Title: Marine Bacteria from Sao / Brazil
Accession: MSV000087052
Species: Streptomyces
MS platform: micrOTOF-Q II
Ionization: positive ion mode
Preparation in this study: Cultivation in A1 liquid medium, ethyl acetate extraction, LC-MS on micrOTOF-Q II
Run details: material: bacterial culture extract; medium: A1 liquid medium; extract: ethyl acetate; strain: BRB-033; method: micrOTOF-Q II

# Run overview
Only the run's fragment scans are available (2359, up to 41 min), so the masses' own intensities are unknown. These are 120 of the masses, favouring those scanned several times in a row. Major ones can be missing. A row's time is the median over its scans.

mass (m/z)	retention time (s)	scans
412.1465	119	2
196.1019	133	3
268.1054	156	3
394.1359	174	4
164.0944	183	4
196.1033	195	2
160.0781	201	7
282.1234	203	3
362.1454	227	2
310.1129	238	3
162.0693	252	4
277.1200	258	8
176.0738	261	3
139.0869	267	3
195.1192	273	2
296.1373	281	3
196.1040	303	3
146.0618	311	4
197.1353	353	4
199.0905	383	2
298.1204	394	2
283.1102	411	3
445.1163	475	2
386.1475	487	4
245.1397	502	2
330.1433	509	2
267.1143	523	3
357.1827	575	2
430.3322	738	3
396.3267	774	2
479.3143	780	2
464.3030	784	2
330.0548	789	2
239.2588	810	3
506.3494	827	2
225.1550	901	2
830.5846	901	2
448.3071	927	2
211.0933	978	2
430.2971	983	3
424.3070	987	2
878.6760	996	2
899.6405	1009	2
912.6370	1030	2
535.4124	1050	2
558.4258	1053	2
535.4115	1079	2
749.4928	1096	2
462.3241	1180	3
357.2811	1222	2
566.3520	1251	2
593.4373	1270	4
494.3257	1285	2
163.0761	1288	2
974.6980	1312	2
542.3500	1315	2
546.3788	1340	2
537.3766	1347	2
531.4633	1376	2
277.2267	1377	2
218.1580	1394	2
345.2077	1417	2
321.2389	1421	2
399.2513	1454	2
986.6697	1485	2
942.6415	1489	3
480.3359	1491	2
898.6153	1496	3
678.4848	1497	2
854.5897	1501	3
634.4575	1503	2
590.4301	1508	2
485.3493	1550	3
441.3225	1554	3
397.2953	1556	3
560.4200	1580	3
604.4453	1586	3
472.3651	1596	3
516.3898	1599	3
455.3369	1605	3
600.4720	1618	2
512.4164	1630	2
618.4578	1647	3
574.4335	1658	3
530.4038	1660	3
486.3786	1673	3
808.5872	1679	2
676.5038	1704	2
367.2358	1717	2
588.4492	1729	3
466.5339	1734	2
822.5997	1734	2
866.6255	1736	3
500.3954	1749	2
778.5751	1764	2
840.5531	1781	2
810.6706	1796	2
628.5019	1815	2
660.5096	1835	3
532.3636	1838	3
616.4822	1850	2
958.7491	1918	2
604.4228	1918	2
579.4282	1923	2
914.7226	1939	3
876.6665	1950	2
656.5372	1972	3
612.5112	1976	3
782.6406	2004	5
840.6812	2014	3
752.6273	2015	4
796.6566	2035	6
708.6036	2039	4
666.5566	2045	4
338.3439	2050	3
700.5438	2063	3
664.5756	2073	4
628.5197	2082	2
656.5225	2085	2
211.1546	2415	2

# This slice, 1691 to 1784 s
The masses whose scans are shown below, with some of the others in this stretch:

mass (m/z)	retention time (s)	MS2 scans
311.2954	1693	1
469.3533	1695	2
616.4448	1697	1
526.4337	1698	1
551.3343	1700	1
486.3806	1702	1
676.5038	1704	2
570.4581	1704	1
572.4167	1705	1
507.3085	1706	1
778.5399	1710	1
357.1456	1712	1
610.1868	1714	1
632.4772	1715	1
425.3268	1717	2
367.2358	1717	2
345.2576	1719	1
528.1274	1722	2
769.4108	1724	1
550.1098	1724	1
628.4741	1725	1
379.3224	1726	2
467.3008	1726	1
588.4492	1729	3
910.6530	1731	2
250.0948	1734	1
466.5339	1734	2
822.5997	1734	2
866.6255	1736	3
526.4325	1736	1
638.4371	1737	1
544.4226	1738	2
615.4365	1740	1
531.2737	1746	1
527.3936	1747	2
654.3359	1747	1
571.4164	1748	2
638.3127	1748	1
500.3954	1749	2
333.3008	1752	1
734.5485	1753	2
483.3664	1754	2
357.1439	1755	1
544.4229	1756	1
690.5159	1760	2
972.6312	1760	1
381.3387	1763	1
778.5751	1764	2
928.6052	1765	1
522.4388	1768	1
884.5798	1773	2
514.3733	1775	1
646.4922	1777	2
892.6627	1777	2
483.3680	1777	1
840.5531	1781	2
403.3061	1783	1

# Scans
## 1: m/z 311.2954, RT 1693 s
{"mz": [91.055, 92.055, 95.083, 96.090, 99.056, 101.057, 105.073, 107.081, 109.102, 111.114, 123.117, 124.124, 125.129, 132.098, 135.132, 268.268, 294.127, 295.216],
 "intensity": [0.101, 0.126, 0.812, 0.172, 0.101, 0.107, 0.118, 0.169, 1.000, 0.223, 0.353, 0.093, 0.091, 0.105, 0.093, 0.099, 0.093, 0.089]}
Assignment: Likely formula C20H38O2 ([M+H]+, ion C20H39O2+). Confidence 0.79.
Peak formulas, by exact mass:
m/z 91.055 C7H7+
m/z 95.083 C7H11+
m/z 101.057 C5H9O2+
m/z 109.102 C8H13+
m/z 123.117 C9H15+ loss of C11H24O2

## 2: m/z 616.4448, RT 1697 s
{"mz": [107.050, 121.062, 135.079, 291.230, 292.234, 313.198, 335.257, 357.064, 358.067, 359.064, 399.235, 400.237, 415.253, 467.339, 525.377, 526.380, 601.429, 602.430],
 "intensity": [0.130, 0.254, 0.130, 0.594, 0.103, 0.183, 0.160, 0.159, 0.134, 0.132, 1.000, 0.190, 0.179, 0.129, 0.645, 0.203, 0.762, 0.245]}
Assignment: Ion formula probably C33H62NO9+. Confidence 0.65.
Peak formulas, by exact mass:
m/z 107.050 C7H7O+
m/z 135.079 C9H11O+
m/z 291.230 C19H31O2+
m/z 313.198 C17H29O5+
m/z 335.257 C21H35O3+
m/z 399.235 C21H35O7+
m/z 467.339 C27H47O6+ loss of C6H15NO3
m/z 525.377 C30H53O7+ loss of C3H9NO2

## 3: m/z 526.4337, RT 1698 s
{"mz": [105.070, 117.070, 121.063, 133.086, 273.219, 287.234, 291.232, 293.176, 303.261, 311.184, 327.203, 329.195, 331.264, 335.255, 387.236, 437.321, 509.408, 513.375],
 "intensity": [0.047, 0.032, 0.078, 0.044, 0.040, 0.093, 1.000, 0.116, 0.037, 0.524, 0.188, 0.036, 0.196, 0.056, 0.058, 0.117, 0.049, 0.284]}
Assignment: Ion formula probably C27H60NO8+. Much of the strong signal is not assigned to this ion.

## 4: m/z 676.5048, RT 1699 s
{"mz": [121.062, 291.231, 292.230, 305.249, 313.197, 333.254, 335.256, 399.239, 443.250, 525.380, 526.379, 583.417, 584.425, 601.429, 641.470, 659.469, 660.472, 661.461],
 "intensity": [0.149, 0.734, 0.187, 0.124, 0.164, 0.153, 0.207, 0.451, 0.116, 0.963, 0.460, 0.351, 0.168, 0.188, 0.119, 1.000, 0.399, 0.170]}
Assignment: Ion formula probably C36H70NO10+. Confidence 0.73.
Peak formulas, by exact mass:
m/z 291.231 C19H31O2+
m/z 305.249 C20H33O2+
m/z 333.254 C25H33+
m/z 335.256 C21H35O3+
m/z 583.417 C33H59O8+
m/z 601.429 C33H61O9+ loss of C3H9NO
m/z 659.469 C36H67O10+ loss of NH3

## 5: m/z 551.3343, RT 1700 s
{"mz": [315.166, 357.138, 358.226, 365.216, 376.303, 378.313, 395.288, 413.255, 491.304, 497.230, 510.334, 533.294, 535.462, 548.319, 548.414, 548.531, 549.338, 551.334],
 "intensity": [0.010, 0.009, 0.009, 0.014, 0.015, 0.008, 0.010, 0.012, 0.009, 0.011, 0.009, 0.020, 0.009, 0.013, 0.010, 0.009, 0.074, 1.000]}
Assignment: Neutral losses: C2H4O2 to 491.304. Formula: undetermined. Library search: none.

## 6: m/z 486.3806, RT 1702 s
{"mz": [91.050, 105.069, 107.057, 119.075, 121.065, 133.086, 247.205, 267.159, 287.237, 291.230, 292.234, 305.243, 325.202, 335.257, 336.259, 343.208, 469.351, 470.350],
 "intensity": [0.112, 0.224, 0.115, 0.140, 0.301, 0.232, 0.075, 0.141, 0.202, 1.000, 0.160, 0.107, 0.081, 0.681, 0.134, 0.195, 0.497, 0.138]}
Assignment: Ion formula probably C27H52NO6+. Much of the strong signal is not assigned to this ion.

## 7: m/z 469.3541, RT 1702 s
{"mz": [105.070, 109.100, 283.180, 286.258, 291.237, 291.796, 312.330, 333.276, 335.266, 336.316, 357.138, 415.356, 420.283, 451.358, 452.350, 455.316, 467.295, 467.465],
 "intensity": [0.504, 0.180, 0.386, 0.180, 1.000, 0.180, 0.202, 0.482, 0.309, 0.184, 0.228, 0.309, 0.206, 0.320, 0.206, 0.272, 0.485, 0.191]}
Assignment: Formula: undetermined. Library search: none.

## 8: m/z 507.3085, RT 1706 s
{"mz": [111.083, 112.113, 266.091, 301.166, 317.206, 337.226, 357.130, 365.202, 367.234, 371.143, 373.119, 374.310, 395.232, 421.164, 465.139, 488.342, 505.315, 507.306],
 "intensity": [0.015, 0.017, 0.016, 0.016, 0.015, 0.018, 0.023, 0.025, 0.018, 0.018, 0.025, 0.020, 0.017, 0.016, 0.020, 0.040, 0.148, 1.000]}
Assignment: Fragments with one fitting formula: 112.113 C7H14N+. Formula: undetermined. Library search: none.

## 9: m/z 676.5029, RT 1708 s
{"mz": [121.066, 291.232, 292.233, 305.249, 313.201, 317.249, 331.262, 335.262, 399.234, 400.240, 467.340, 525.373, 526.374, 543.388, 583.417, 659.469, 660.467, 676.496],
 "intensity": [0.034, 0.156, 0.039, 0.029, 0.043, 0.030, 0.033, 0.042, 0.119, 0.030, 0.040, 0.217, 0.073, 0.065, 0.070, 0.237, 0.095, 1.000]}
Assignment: Ion formula probably C36H70NO10+. Confidence 0.73.
Peak formulas, by exact mass:
m/z 291.232 C19H31O2+
m/z 305.249 C20H33O2+
m/z 313.201 C17H29O5+
m/z 317.249 C21H33O2+
m/z 331.262 C22H35O2+
m/z 543.388 C30H55O8+ loss of C6H15NO2
m/z 583.417 C33H59O8+
m/z 659.469 C36H67O10+ loss of NH3
m/z 660.467 C35H66NO10+ loss of CH4
m/z 676.496 C36H70NO10+ precursor

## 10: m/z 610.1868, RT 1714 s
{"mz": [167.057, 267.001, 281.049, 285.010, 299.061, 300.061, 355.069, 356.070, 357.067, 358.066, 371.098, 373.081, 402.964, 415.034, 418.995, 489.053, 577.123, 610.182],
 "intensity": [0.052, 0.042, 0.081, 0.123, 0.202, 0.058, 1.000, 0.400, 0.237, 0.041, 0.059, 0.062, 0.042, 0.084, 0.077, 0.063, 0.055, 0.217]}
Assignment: Reads as siloxane background ion. Confidence 0.95.

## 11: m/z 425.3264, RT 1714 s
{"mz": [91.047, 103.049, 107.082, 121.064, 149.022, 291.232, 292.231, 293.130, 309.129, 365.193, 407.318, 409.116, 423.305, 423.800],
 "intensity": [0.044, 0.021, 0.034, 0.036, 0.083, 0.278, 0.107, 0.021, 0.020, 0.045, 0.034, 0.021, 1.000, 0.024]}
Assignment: Ion formula probably C25H45O5+. Much of the strong signal is not assigned to this ion.

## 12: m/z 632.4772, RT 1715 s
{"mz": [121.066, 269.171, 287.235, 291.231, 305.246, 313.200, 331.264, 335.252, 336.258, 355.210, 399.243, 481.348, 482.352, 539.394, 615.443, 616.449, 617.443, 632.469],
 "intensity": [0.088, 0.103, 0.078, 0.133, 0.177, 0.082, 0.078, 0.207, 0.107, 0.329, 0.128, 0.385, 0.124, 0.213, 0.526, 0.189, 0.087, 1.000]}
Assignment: Ion formula probably C34H66NO9+. Confidence 0.59.
Peak formulas, by exact mass:
m/z 121.066 C8H9O+
m/z 269.171 C15H25O4+
m/z 287.235 C20H31O+
m/z 291.231 C19H31O2+
m/z 305.246 C20H33O2+
m/z 313.200 C17H29O5+
m/z 331.264 C22H35O2+
m/z 539.394 C31H55O7+
m/z 615.443 C34H63O9+ loss of NH3
m/z 632.469 C34H66NO9+ precursor

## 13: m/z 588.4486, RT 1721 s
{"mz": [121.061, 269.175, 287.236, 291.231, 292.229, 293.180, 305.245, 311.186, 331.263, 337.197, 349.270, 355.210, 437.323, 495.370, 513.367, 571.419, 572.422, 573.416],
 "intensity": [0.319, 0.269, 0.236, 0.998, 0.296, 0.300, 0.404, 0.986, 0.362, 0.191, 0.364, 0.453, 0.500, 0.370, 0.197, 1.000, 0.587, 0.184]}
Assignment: Ion formula probably C32H62NO8+. Confidence 0.79.
Peak formulas, by exact mass:
m/z 269.175 C15H25O4+
m/z 287.236 C20H31O+
m/z 291.231 C19H31O2+
m/z 305.245 C20H33O2+
m/z 495.370 C29H51O6+
m/z 571.419 C32H59O8+ loss of NH3

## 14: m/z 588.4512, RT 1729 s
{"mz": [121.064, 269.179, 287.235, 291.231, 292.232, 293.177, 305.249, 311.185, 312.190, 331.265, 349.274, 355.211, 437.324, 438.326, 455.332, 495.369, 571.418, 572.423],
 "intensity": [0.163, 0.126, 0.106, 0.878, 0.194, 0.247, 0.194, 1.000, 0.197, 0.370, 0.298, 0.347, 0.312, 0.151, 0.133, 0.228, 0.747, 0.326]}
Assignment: Ion formula probably C32H62NO8+. Confidence 0.79.
Peak formulas, by exact mass:
m/z 121.064 C8H9O+
m/z 287.235 C20H31O+
m/z 291.231 C19H31O2+
m/z 305.249 C20H33O2+
m/z 311.185 C17H27O5+
m/z 455.332 C26H47O6+ loss of C6H15NO2
m/z 495.369 C29H51O6+
m/z 571.418 C32H59O8+ loss of NH3

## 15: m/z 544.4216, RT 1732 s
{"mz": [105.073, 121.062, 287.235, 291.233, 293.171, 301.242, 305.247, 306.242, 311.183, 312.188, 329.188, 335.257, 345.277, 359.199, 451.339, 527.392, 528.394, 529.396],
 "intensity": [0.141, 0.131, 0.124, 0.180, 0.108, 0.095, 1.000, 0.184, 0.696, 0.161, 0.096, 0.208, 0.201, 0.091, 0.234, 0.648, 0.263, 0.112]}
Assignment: Likely formula C30H54O7 ([M+NH4]+, ion C30H58NO7+). Much of the strong signal is not assigned to this ion.

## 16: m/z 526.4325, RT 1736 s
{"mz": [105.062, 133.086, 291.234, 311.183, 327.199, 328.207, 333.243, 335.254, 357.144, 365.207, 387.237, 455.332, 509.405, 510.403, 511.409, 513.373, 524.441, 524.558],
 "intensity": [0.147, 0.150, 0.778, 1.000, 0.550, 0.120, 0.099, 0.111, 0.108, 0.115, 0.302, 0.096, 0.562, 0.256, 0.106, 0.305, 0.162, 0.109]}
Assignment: Ion formula probably C27H60NO8+. The call may need more than this one scan. Much of the strong signal is not assigned to this ion.

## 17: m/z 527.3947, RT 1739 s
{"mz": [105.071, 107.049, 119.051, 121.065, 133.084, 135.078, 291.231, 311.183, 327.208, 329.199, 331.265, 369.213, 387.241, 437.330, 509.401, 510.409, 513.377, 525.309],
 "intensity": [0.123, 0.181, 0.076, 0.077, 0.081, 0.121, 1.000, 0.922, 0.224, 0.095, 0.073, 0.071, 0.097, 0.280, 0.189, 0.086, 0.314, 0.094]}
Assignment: Ion formula probably C30H55O7+. Another ion of the same compound would help confirm this. Confidence 0.74.
Peak formulas, by exact mass:
m/z 105.071 C8H9+
m/z 107.049 C7H7O+
m/z 121.065 C8H9O+
m/z 291.231 C19H31O2+
m/z 311.183 C17H27O5+
m/z 513.377 C29H53O7+ loss of CH2

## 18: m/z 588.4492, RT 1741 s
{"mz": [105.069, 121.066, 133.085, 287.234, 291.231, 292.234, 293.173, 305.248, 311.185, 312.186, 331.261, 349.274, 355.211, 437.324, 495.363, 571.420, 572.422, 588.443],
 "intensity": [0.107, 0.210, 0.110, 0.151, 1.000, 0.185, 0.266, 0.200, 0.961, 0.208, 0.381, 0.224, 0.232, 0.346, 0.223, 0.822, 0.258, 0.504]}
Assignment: Likely formula C32H58O8 ([M+NH4]+, ion C32H62NO8+). Confidence 0.79.
Peak formulas, by exact mass:
m/z 105.069 C8H9+
m/z 121.066 C8H9O+
m/z 287.234 C20H31O+
m/z 291.231 C19H31O2+
m/z 293.173 C17H25O4+
m/z 305.248 C20H33O2+
m/z 311.185 C17H27O5+
m/z 495.363 C29H51O6+
m/z 571.420 C32H59O8+ loss of NH3
m/z 588.443 C32H62NO8+ precursor

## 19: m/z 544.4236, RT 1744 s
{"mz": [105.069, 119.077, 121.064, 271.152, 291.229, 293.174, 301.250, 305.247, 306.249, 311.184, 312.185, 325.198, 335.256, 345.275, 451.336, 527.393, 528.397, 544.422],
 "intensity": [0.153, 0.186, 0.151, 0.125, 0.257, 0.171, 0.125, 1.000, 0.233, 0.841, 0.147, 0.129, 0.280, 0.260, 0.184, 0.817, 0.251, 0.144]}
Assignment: Likely formula C30H54O7 ([M+NH4]+, ion C30H58NO7+).

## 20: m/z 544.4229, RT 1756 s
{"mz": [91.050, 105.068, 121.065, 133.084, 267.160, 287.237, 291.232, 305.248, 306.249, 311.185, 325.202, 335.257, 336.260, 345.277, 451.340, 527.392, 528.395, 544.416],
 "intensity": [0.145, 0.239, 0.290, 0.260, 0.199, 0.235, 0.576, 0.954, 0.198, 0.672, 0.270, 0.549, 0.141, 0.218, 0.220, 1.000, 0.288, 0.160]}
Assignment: Likely formula C30H54O7 ([M+NH4]+, ion C30H58NO7+).

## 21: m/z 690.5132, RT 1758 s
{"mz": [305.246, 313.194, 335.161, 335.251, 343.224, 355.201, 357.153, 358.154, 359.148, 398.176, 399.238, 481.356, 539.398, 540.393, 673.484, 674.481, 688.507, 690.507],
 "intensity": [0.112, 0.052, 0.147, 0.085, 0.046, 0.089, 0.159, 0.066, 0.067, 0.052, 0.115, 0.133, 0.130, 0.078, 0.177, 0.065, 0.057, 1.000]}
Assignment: Neutral losses: NH3 to 673.484. Candidate ion formulas, none certain: C44H68NO5+, score 0.23; C37H73NO8P+, score 0.19. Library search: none.

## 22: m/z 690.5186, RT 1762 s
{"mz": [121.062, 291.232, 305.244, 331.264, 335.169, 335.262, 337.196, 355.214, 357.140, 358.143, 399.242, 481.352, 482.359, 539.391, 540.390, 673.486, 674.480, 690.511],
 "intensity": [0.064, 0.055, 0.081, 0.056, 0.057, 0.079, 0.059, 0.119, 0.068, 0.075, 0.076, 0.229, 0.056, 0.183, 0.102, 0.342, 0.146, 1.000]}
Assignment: Ion formula probably C37H72NO10+. Confidence 0.51.
Peak formulas, by exact mass:
m/z 291.232 C19H31O2+
m/z 305.244 C20H33O2+
m/z 331.264 C22H35O2+
m/z 335.169 C15H27O8+
m/z 673.486 C37H69O10+ loss of NH3
m/z 674.480 C36H68NO10+ loss of CH4
m/z 690.511 C37H72NO10+ precursor

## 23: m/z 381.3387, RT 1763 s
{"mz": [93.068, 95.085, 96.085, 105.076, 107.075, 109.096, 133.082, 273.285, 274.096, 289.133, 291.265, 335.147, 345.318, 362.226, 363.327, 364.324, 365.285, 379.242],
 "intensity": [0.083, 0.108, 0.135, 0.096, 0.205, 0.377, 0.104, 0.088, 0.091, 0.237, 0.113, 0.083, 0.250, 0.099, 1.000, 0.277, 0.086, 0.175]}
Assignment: Ion formula probably C24H45O3+.

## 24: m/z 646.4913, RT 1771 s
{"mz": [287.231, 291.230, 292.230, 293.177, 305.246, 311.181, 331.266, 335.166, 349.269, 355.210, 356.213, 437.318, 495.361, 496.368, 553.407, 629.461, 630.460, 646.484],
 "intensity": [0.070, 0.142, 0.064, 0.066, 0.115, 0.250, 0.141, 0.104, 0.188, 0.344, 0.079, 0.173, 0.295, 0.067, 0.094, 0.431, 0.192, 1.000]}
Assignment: Ion formula probably C35H68NO9+. Confidence 0.63.
Peak formulas, by exact mass:
m/z 291.230 C19H31O2+
m/z 305.246 C20H33O2+
m/z 349.269 C22H37O3+
m/z 355.210 C19H31O6+
m/z 553.407 C32H57O7+
m/z 629.461 C35H65O9+ loss of NH3
m/z 630.460 C34H64NO9+ loss of CH4
m/z 646.484 C35H68NO9+ precursor

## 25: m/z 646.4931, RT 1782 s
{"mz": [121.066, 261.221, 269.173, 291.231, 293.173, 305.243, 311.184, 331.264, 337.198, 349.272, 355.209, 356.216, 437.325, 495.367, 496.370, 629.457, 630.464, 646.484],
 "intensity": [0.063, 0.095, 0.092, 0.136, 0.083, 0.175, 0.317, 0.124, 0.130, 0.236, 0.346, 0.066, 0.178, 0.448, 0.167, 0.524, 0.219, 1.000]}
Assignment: Ion formula probably C35H68NO9+. Confidence 0.63.
Peak formulas, by exact mass:
m/z 261.221 C18H29O+
m/z 269.173 C15H25O4+
m/z 291.231 C19H31O2+
m/z 293.173 C17H25O4+
m/z 305.243 C20H33O2+
m/z 311.184 C17H27O5+
m/z 331.264 C22H35O2+
m/z 337.198 C19H29O5+
m/z 349.272 C22H37O3+
m/z 355.209 C19H31O6+
m/z 629.457 C35H65O9+ loss of NH3
m/z 646.484 C35H68NO9+ precursor

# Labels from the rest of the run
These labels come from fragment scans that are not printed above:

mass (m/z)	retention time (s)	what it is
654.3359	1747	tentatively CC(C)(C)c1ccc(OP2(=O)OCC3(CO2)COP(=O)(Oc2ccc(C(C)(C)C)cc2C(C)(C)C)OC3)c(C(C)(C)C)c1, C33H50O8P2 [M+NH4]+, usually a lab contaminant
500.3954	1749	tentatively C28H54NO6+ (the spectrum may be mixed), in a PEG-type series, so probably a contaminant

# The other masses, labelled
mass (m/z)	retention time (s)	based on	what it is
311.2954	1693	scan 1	probably C20H38O2 [M+H]+
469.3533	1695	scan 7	unassigned
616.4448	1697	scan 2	tentatively C33H62NO9+
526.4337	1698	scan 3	tentatively C27H60NO8+ (the spectrum may be mixed)
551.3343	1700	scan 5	unassigned
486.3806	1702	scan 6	tentatively C27H52NO6+ (the spectrum may be mixed), in a PEG-type series, so probably a contaminant
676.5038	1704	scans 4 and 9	tentatively C36H70NO10+, in a PEG-type series, so probably a contaminant
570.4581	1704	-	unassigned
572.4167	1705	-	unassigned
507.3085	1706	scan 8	unassigned
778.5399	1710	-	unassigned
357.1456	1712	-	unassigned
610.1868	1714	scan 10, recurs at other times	probably a siloxane background ion (perhaps background, or a peak's tail)
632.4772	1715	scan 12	tentatively C34H66NO9+, in a PEG-type series, so probably a contaminant
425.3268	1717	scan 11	tentatively C25H45O5+ (the spectrum may be mixed)
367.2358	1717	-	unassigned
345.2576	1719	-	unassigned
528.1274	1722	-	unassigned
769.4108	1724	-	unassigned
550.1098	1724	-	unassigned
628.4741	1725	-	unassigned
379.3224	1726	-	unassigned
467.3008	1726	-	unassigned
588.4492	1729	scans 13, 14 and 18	probably C32H58O8 [M+NH4]+, in a PEG-type series, so probably a contaminant
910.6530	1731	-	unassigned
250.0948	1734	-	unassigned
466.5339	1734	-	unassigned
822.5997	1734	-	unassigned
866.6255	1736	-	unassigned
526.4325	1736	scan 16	tentatively C27H60NO8+ (the spectrum may be mixed)
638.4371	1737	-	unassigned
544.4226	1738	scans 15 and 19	probably C30H54O7 [M+NH4]+ (the spectrum may be mixed), in a PEG-type series, so probably a contaminant
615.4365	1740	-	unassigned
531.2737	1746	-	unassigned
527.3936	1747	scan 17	tentatively C30H55O7+
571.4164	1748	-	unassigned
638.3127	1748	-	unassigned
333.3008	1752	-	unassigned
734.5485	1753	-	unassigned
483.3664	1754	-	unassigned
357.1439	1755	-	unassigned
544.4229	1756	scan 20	probably C30H54O7 [M+NH4]+, in a PEG-type series, so probably a contaminant
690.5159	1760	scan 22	tentatively C37H72NO10+, in a PEG-type series, so probably a contaminant
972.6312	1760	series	likely a PEG-type polymer or detergent, one of a series 44.026 Da apart in neutral mass
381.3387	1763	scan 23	tentatively C24H45O3+
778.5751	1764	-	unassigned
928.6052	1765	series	likely a PEG-type polymer or detergent, one of a series 44.026 Da apart in neutral mass
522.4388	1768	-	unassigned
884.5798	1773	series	likely a PEG-type polymer or detergent, one of a series 44.026 Da apart in neutral mass
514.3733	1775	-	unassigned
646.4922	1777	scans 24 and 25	tentatively C35H68NO9+, in a PEG-type series, so probably a contaminant
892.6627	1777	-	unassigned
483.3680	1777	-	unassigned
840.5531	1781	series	likely a PEG-type polymer or detergent, one of a series 44.026 Da apart in neutral mass
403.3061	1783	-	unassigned